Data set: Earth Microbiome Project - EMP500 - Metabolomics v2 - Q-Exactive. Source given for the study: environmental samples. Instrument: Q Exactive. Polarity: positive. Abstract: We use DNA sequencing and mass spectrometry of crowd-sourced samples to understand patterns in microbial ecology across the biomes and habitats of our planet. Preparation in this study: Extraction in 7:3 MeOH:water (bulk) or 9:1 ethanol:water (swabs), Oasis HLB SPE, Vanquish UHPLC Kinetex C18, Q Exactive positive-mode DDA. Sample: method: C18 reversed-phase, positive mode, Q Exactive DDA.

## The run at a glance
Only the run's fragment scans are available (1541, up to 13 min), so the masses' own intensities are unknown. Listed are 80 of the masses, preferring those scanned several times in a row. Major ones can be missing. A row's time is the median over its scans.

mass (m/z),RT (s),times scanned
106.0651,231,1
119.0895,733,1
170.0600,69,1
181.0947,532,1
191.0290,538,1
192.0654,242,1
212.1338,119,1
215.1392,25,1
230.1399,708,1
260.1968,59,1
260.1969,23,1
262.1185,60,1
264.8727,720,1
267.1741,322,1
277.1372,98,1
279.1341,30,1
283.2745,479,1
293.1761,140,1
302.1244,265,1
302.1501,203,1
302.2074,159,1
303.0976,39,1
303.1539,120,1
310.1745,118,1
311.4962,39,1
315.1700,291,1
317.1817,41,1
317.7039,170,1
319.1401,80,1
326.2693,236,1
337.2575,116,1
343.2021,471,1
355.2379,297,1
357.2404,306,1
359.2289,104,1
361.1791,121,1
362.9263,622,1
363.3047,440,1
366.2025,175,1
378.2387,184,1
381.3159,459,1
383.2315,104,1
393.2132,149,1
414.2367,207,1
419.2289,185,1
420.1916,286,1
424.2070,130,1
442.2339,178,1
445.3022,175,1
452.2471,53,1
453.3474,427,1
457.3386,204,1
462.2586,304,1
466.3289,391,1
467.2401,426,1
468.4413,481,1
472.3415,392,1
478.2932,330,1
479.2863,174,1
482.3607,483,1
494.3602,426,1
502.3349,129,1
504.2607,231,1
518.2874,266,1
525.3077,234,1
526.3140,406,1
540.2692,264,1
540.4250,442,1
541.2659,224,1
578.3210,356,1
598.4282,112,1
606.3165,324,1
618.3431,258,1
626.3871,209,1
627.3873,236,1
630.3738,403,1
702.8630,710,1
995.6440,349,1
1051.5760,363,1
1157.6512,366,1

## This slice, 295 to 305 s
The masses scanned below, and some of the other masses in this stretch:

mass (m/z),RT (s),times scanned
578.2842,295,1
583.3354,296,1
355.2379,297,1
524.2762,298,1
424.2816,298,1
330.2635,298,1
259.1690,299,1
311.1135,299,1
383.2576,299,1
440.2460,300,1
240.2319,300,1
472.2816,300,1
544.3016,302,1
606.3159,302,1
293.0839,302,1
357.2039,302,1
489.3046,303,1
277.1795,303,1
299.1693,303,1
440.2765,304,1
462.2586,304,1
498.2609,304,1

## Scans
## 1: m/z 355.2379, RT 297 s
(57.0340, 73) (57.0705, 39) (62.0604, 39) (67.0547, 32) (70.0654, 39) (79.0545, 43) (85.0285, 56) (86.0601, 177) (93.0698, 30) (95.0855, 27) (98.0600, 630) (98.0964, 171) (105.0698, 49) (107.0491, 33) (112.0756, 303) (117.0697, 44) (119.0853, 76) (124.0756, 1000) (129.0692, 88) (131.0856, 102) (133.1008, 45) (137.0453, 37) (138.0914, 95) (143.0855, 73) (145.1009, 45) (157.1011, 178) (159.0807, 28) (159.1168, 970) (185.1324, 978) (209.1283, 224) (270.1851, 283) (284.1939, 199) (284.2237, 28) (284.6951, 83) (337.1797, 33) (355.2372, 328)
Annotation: Tentative composition C22H31N2O2+. This scan alone may not settle the call. Confidence 0.76.
Peaks:
57.0340 = C3H5O+
79.0545 = C6H7+
85.0285 = C4H5O2+
86.0601 = C4H8NO+
98.0600 = C5H8NO+
98.0964 = C6H12N+
105.0698 = C8H9+
112.0756 = C6H10NO+
117.0697 = C9H9+
119.0853 = C9H11+
124.0756 = C7H10NO+
129.0692 = C10H9+
131.0856 = C10H11+
133.1008 = C10H13+
138.0914 = C8H12NO+
143.0855 = C11H11+
145.1009 = C11H13+
157.1011 = C12H13+
159.1168 = C12H15+
185.1324 = C14H17+
209.1283 = C11H17N2O2+
270.1851 = C18H24NO+
355.2372 = C22H31N2O2+ (precursor)

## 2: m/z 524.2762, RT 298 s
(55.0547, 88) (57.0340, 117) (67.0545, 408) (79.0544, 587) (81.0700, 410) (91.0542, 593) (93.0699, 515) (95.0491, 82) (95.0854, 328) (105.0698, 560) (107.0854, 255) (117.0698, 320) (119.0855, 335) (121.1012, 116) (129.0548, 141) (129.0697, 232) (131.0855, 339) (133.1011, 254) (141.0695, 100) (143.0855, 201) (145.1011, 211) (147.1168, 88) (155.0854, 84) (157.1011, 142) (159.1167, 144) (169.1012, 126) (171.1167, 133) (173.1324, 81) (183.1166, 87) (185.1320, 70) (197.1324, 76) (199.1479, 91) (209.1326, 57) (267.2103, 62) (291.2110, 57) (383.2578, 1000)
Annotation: Neutral losses: C2H8NO4P to 383.2578. By mass alone: 173.1324 C13H17+, 171.1167 C13H15+, 169.1012 C13H13+, 159.1167 C12H15+, 157.1011 C12H13+, 155.0854 C12H11+, 147.1168 C11H15+, 145.1011 C11H13+, 143.0855 C11H11+, 141.0695 C11H9+, 133.1011 C10H13+, 131.0855 C10H11+, 129.0697 C10H9+, 129.0548 C6H9O3+, 121.1012 C9H13+, 119.0855 C9H11+, 117.0698 C9H9+, 107.0854 C8H11+, 105.0698 C8H9+, 95.0854 C7H11+, 95.0491 C6H7O+, 93.0699 C7H9+, 91.0542 C7H7+, 81.0700 C6H9+, 79.0544 C6H7+, 67.0545 C5H7+, 57.0340 C3H5O+, 55.0547 C4H7+. Often a marker: 91.0542 (benzyl or tropylium); isomers are possible. Candidate ion formulas, none certain: C27H43NO7P+ 0.39. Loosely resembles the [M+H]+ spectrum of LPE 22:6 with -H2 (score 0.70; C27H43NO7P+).

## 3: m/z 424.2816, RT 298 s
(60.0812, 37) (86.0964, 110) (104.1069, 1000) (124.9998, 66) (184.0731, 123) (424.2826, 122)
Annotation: Tentatively the lipid LPC O-12:1 (C20H42NO6P, [M+H]+). Confidence 0.63.
Peaks:
86.0964 = C5H12N+
104.1069 = C5H14NO+
124.9998 = C2H6O4P+
184.0731 = C5H15NO4P+
424.2826 = C20H43NO6P+ (precursor)

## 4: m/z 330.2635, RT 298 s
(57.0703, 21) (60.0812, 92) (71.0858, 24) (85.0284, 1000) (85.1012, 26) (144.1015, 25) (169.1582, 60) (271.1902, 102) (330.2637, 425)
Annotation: acylcarnitine; CAR 11:0; C18H35NO4; [M+H]+. Branching and the place of the chain on the backbone are not determined.
Peaks:
60.0812 = C3H10N+
85.0284 = C4H5O2+
169.1582 = C11H21O+
271.1902 = C15H27O4+
330.2637 = C18H36NO4+ (precursor)

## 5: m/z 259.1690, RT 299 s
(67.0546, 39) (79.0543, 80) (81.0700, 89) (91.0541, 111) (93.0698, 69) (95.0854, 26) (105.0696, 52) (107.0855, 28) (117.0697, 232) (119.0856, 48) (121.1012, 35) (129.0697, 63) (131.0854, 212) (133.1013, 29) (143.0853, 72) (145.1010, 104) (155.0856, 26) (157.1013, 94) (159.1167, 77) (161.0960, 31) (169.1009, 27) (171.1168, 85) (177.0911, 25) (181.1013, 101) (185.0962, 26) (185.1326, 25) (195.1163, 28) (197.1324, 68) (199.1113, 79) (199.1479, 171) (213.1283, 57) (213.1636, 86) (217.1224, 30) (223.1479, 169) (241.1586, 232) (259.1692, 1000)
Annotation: Composition C17H23O2+; not identified further. Confidence 1.00.
Peaks:
67.0546 = C5H7+
79.0543 = C6H7+
81.0700 = C6H9+
91.0541 = C7H7+
93.0698 = C7H9+
95.0854 = C7H11+
105.0696 = C8H9+
107.0855 = C8H11+
117.0697 = C9H9+
119.0856 = C9H11+
121.1012 = C9H13+
129.0697 = C10H9+
131.0854 = C10H11+
133.1013 = C10H13+
143.0853 = C11H11+
145.1010 = C11H13+
155.0856 = C12H11+
157.1013 = C12H13+
159.1167 = C12H15+
161.0960 = C11H13O+
169.1009 = C13H13+
171.1168 = C13H15+
177.0911 = C11H13O2+
181.1013 = C14H13+
185.0962 = C13H13O+
185.1326 = C14H17+
195.1163 = C15H15+
197.1324 = C15H17+
199.1113 = C14H15O+
199.1479 = C15H19+
213.1283 = C15H17O+
213.1636 = C16H21+
217.1224 = C14H17O2+
223.1479 = C17H19+
241.1586 = C17H21O+
259.1692 = C17H23O2+ (precursor)

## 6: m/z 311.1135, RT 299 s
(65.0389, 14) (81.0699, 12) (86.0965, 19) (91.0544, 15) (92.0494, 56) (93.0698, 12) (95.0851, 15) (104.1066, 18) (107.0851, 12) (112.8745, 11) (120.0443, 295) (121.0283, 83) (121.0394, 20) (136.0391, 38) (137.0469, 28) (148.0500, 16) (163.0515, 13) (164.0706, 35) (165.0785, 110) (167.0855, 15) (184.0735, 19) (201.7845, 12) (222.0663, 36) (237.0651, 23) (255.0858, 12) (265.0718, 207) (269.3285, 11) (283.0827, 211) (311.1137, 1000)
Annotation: C16H15N4O3+; most likely C16H14N4O3 as [M+H]+. No structure assigned. Confidence 0.84.
Peaks:
65.0389 = C5H5+
91.0544 = C7H7+
92.0494 = C6H6N+
93.0698 = C7H9+
107.0851 = C8H11+
120.0443 = C7H6NO+
121.0283 = C7H5O2+
121.0394 = C6H5N2O+
136.0391 = C7H6NO2+
148.0500 = C7H6N3O+
164.0706 = C9H10NO2+
165.0785 = C9H11NO2+•
222.0663 = C13H8N3O+
237.0651 = C14H9N2O2+
265.0718 = C14H9N4O2+
283.0827 = C14H11N4O3+
311.1137 = C16H15N4O3+ (precursor)

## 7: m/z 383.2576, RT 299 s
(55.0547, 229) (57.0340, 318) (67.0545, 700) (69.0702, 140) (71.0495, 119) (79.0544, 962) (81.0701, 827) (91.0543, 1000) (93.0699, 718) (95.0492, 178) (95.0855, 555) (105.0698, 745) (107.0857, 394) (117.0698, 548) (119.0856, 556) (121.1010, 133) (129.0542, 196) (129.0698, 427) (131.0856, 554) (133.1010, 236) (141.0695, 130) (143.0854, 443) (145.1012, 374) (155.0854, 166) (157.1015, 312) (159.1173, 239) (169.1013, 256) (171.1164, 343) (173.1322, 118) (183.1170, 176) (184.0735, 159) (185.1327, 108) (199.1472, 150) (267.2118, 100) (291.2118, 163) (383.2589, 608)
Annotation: Composition C25H35O3+; not identified further. Confidence 0.95.
Peaks:
55.0547 = C4H7+
57.0340 = C3H5O+
67.0545 = C5H7+
69.0702 = C5H9+
71.0495 = C4H7O+
79.0544 = C6H7+
81.0701 = C6H9+
91.0543 = C7H7+
93.0699 = C7H9+
95.0492 = C6H7O+
95.0855 = C7H11+
105.0698 = C8H9+
107.0857 = C8H11+
117.0698 = C9H9+
119.0856 = C9H11+
121.1010 = C9H13+
129.0542 = C6H9O3+
129.0698 = C10H9+
131.0856 = C10H11+
133.1010 = C10H13+
141.0695 = C11H9+
143.0854 = C11H11+
145.1012 = C11H13+
155.0854 = C12H11+
157.1015 = C12H13+
159.1173 = C12H15+
169.1013 = C13H13+
171.1164 = C13H15+
173.1322 = C13H17+
183.1170 = C14H15+
185.1327 = C14H17+
199.1472 = C15H19+
383.2589 = C25H35O3+ (precursor)

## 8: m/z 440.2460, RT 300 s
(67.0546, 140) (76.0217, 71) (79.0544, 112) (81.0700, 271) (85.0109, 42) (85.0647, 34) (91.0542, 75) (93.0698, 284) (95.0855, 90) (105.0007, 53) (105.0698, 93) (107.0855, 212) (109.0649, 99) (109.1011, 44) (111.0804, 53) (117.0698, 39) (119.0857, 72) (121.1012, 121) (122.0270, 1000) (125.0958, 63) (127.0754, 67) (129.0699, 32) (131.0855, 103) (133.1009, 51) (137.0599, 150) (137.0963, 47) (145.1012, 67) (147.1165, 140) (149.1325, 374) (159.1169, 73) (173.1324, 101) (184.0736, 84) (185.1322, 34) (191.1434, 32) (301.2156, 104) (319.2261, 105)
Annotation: Likely LTE4, CCCCCC=CCC=CC=CC=CC(SCC(N)C(=O)O)C(O)CCCC(=O)O or a close isomer (C23H37NO5S, [M+H]+). Confidence 0.82.
Peaks:
67.0546 = C5H7+
76.0217 = C2H6NS+
79.0544 = C6H7+
81.0700 = C6H9+
85.0109 = C4H5S+
91.0542 = C7H7+
93.0698 = C7H9+
95.0855 = C7H11+
105.0007 = C3H5O2S+
105.0698 = C8H9+
107.0855 = C8H11+
109.0649 = C7H9O+
109.1011 = C8H13+
111.0804 = C7H11O+
119.0857 = C9H11+
121.1012 = C9H13+
122.0270 = C3H8NO2S+
125.0958 = C8H13O+
127.0754 = C7H11O2+
131.0855 = C10H11+
133.1009 = C10H13+
137.0599 = C8H9O2+
137.0963 = C9H13O+
145.1012 = C11H13+
147.1165 = C11H15+
149.1325 = C11H17+
159.1169 = C12H15+
173.1324 = C13H17+
301.2156 = C20H29O2+
319.2261 = C20H31O3+
Ranked candidates for C23H37NO5S [M+H]+:
LTE4, CCCCCC=CCC=CC=CC=CC(SCC(N)C(=O)O)C(O)CCCC(=O)O, p=48%
CCCCCC=CCC=CC=CC(=O)CC(CCCCC(=O)O)SCC(N)C(=O)O (in silico), p=4%
none of these, p=48%

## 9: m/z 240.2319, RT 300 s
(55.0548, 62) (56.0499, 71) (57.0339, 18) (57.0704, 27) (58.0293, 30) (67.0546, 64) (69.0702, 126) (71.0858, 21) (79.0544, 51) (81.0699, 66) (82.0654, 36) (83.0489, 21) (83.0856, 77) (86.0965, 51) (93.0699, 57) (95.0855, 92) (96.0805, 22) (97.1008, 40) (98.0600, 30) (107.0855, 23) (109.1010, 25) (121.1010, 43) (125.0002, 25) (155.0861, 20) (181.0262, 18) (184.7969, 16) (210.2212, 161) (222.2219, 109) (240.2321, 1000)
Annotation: Composition C15H30NO+; not identified further. Confidence 1.00.
Peaks:
55.0548 = C4H7+
56.0499 = C3H6N+
57.0339 = C3H5O+
57.0704 = C4H9+
58.0293 = C2H4NO+
67.0546 = C5H7+
69.0702 = C5H9+
71.0858 = C5H11+
79.0544 = C6H7+
81.0699 = C6H9+
82.0654 = C5H8N+
83.0489 = C5H7O+
83.0856 = C6H11+
86.0965 = C5H12N+
93.0699 = C7H9+
95.0855 = C7H11+
96.0805 = C6H10N+
97.1008 = C7H13+
98.0600 = C5H8NO+
107.0855 = C8H11+
109.1010 = C8H13+
121.1010 = C9H13+
210.2212 = C14H28N+
222.2219 = C15H28N+
240.2321 = C15H30NO+ (precursor)

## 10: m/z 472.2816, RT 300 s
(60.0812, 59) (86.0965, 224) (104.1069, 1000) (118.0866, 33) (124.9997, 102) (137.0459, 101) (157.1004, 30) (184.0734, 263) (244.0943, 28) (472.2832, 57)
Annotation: By mass alone: 137.0459 C5H5N4O+, 104.1069 C5H14NO+, 86.0965 C5H12N+, 60.0812 C3H10N+. Often a marker: 104.1069 (choline); isomers are possible.

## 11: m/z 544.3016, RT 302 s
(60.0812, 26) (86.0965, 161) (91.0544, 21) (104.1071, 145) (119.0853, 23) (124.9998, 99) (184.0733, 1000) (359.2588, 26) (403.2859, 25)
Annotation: By mass alone: 104.1071 C5H14NO+, 86.0965 C5H12N+.

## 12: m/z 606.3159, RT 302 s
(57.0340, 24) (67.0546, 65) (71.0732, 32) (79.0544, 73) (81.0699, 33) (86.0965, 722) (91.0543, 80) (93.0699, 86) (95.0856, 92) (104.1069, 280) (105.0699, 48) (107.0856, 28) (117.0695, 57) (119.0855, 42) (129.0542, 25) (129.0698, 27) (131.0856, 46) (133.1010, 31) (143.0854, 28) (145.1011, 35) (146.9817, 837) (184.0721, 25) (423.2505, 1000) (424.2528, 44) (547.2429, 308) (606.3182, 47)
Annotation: Likely the lipid PC 22:5 (C30H50NO8P, [M+Na]+). Confidence 0.77.
Peaks:
67.0546 = C5H7+
79.0544 = C6H7+
86.0965 = C5H12N+
91.0543 = C7H7+
93.0699 = C7H9+
95.0856 = C7H11+
104.1069 = C5H14NO+
105.0699 = C8H9+
117.0695 = C9H9+
119.0855 = C9H11+
131.0856 = C10H11+
146.9817 = C2H5NaO4P+
547.2429 = C27H41NaO8P+
606.3182 = C30H50NNaO8P+ (precursor)

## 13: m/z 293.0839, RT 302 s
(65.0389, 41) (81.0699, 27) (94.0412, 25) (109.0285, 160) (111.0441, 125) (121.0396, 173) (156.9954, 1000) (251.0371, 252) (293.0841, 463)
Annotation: Composition C15H17O4S+; not identified further. Confidence 1.00.
Peaks:
65.0389 = C5H5+
109.0285 = C6H5O2+
111.0441 = C6H7O2+
156.9954 = C6H5O3S+
251.0371 = C12H11O4S+
293.0841 = C15H17O4S+ (precursor)

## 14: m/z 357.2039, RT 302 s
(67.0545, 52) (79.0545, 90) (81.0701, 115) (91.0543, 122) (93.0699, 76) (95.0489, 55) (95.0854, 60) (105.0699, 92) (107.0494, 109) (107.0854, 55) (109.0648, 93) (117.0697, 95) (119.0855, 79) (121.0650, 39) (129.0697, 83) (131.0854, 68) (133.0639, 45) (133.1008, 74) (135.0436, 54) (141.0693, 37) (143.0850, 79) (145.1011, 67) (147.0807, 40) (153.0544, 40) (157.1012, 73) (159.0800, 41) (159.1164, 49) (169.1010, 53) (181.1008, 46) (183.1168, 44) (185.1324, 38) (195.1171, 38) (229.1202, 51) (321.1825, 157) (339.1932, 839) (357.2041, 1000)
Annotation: Tentative composition C20H30NaO4+. This scan alone may not settle the call. Confidence 0.79.
Peaks:
67.0545 = C5H7+
79.0545 = C6H7+
81.0701 = C6H9+
91.0543 = C7H7+
93.0699 = C7H9+
95.0489 = C6H7O+
95.0854 = C7H11+
105.0699 = C8H9+
107.0494 = C7H7O+
107.0854 = C8H11+
109.0648 = C7H9O+
117.0697 = C9H9+
119.0855 = C9H11+
121.0650 = C8H9O+
129.0697 = C10H9+
131.0854 = C10H11+
133.0639 = C9H9O+
133.1008 = C10H13+
135.0436 = C8H7O2+
141.0693 = C11H9+
143.0850 = C11H11+
145.1011 = C11H13+
147.0807 = C10H11O+
153.0544 = C8H9O3+
157.1012 = C12H13+
159.0800 = C11H11O+
159.1164 = C12H15+
169.1010 = C13H13+
181.1008 = C14H13+
183.1168 = C14H15+
185.1324 = C14H17+
195.1171 = C15H15+
229.1202 = C13H18NaO2+
339.1932 = C20H28NaO3+
357.2041 = C20H30NaO4+ (precursor)

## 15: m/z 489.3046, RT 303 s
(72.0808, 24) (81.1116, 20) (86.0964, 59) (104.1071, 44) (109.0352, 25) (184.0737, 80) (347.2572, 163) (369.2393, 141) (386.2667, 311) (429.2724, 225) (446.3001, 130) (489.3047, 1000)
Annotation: Neutral losses: HNCO to 446.3001. By mass alone: 104.1071 C5H14NO+, 86.0964 C5H12N+, 72.0808 C4H10N+. Candidate ion formulas, none certain: C24H42N4NaO5+ 0.08.

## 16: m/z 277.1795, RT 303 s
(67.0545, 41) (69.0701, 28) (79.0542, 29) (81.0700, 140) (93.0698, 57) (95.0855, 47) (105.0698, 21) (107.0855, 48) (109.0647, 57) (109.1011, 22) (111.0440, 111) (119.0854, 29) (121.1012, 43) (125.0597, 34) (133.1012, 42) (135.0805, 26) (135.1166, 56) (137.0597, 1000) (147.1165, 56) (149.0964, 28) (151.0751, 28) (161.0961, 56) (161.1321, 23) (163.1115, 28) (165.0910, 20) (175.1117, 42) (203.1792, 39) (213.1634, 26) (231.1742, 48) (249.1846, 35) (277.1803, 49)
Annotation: Composition C17H25O3+; not identified further. Confidence 1.00.
Peaks:
67.0545 = C5H7+
81.0700 = C6H9+
93.0698 = C7H9+
95.0855 = C7H11+
107.0855 = C8H11+
109.0647 = C7H9O+
111.0440 = C6H7O2+
121.1012 = C9H13+
133.1012 = C10H13+
135.1166 = C10H15+
137.0597 = C8H9O2+
147.1165 = C11H15+
161.0961 = C11H13O+
175.1117 = C12H15O+
231.1742 = C16H23O+
277.1803 = C17H25O3+ (precursor)

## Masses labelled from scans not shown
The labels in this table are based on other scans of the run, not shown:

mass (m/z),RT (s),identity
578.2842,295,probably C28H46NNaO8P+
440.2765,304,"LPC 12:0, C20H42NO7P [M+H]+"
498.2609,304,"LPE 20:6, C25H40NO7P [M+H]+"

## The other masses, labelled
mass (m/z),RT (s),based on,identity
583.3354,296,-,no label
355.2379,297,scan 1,tentatively C22H31N2O2+
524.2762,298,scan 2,no label
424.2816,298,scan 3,"tentatively LPC O-12:1, C20H42NO6P [M+H]+"
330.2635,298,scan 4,"CAR 11:0, C18H35NO4 [M+H]+"
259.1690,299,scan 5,C17H23O2+
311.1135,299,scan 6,probably C16H14N4O3 [M+H]+
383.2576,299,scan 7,C25H35O3+
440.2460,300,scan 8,"likely LTE4 or an isomer, C23H37NO5S [M+H]+"
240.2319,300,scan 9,C15H30NO+
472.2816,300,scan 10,no label
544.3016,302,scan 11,no label
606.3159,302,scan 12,"likely PC 22:5, C30H50NO8P [M+Na]+"
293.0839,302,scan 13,C15H17O4S+
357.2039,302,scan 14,tentatively C20H30NaO4+
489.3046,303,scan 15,no label
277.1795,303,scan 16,C17H25O3+
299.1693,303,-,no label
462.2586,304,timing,probably [M+Na]+ of the molecule that gives 440.2765 (LPC 12:0)

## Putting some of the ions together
- At 304 s, 2 masses probably come from one molecule, LPC 12:0 (C20H42NO7P): 440.2765 [M+H]+ and 462.2586 [M+Na]+.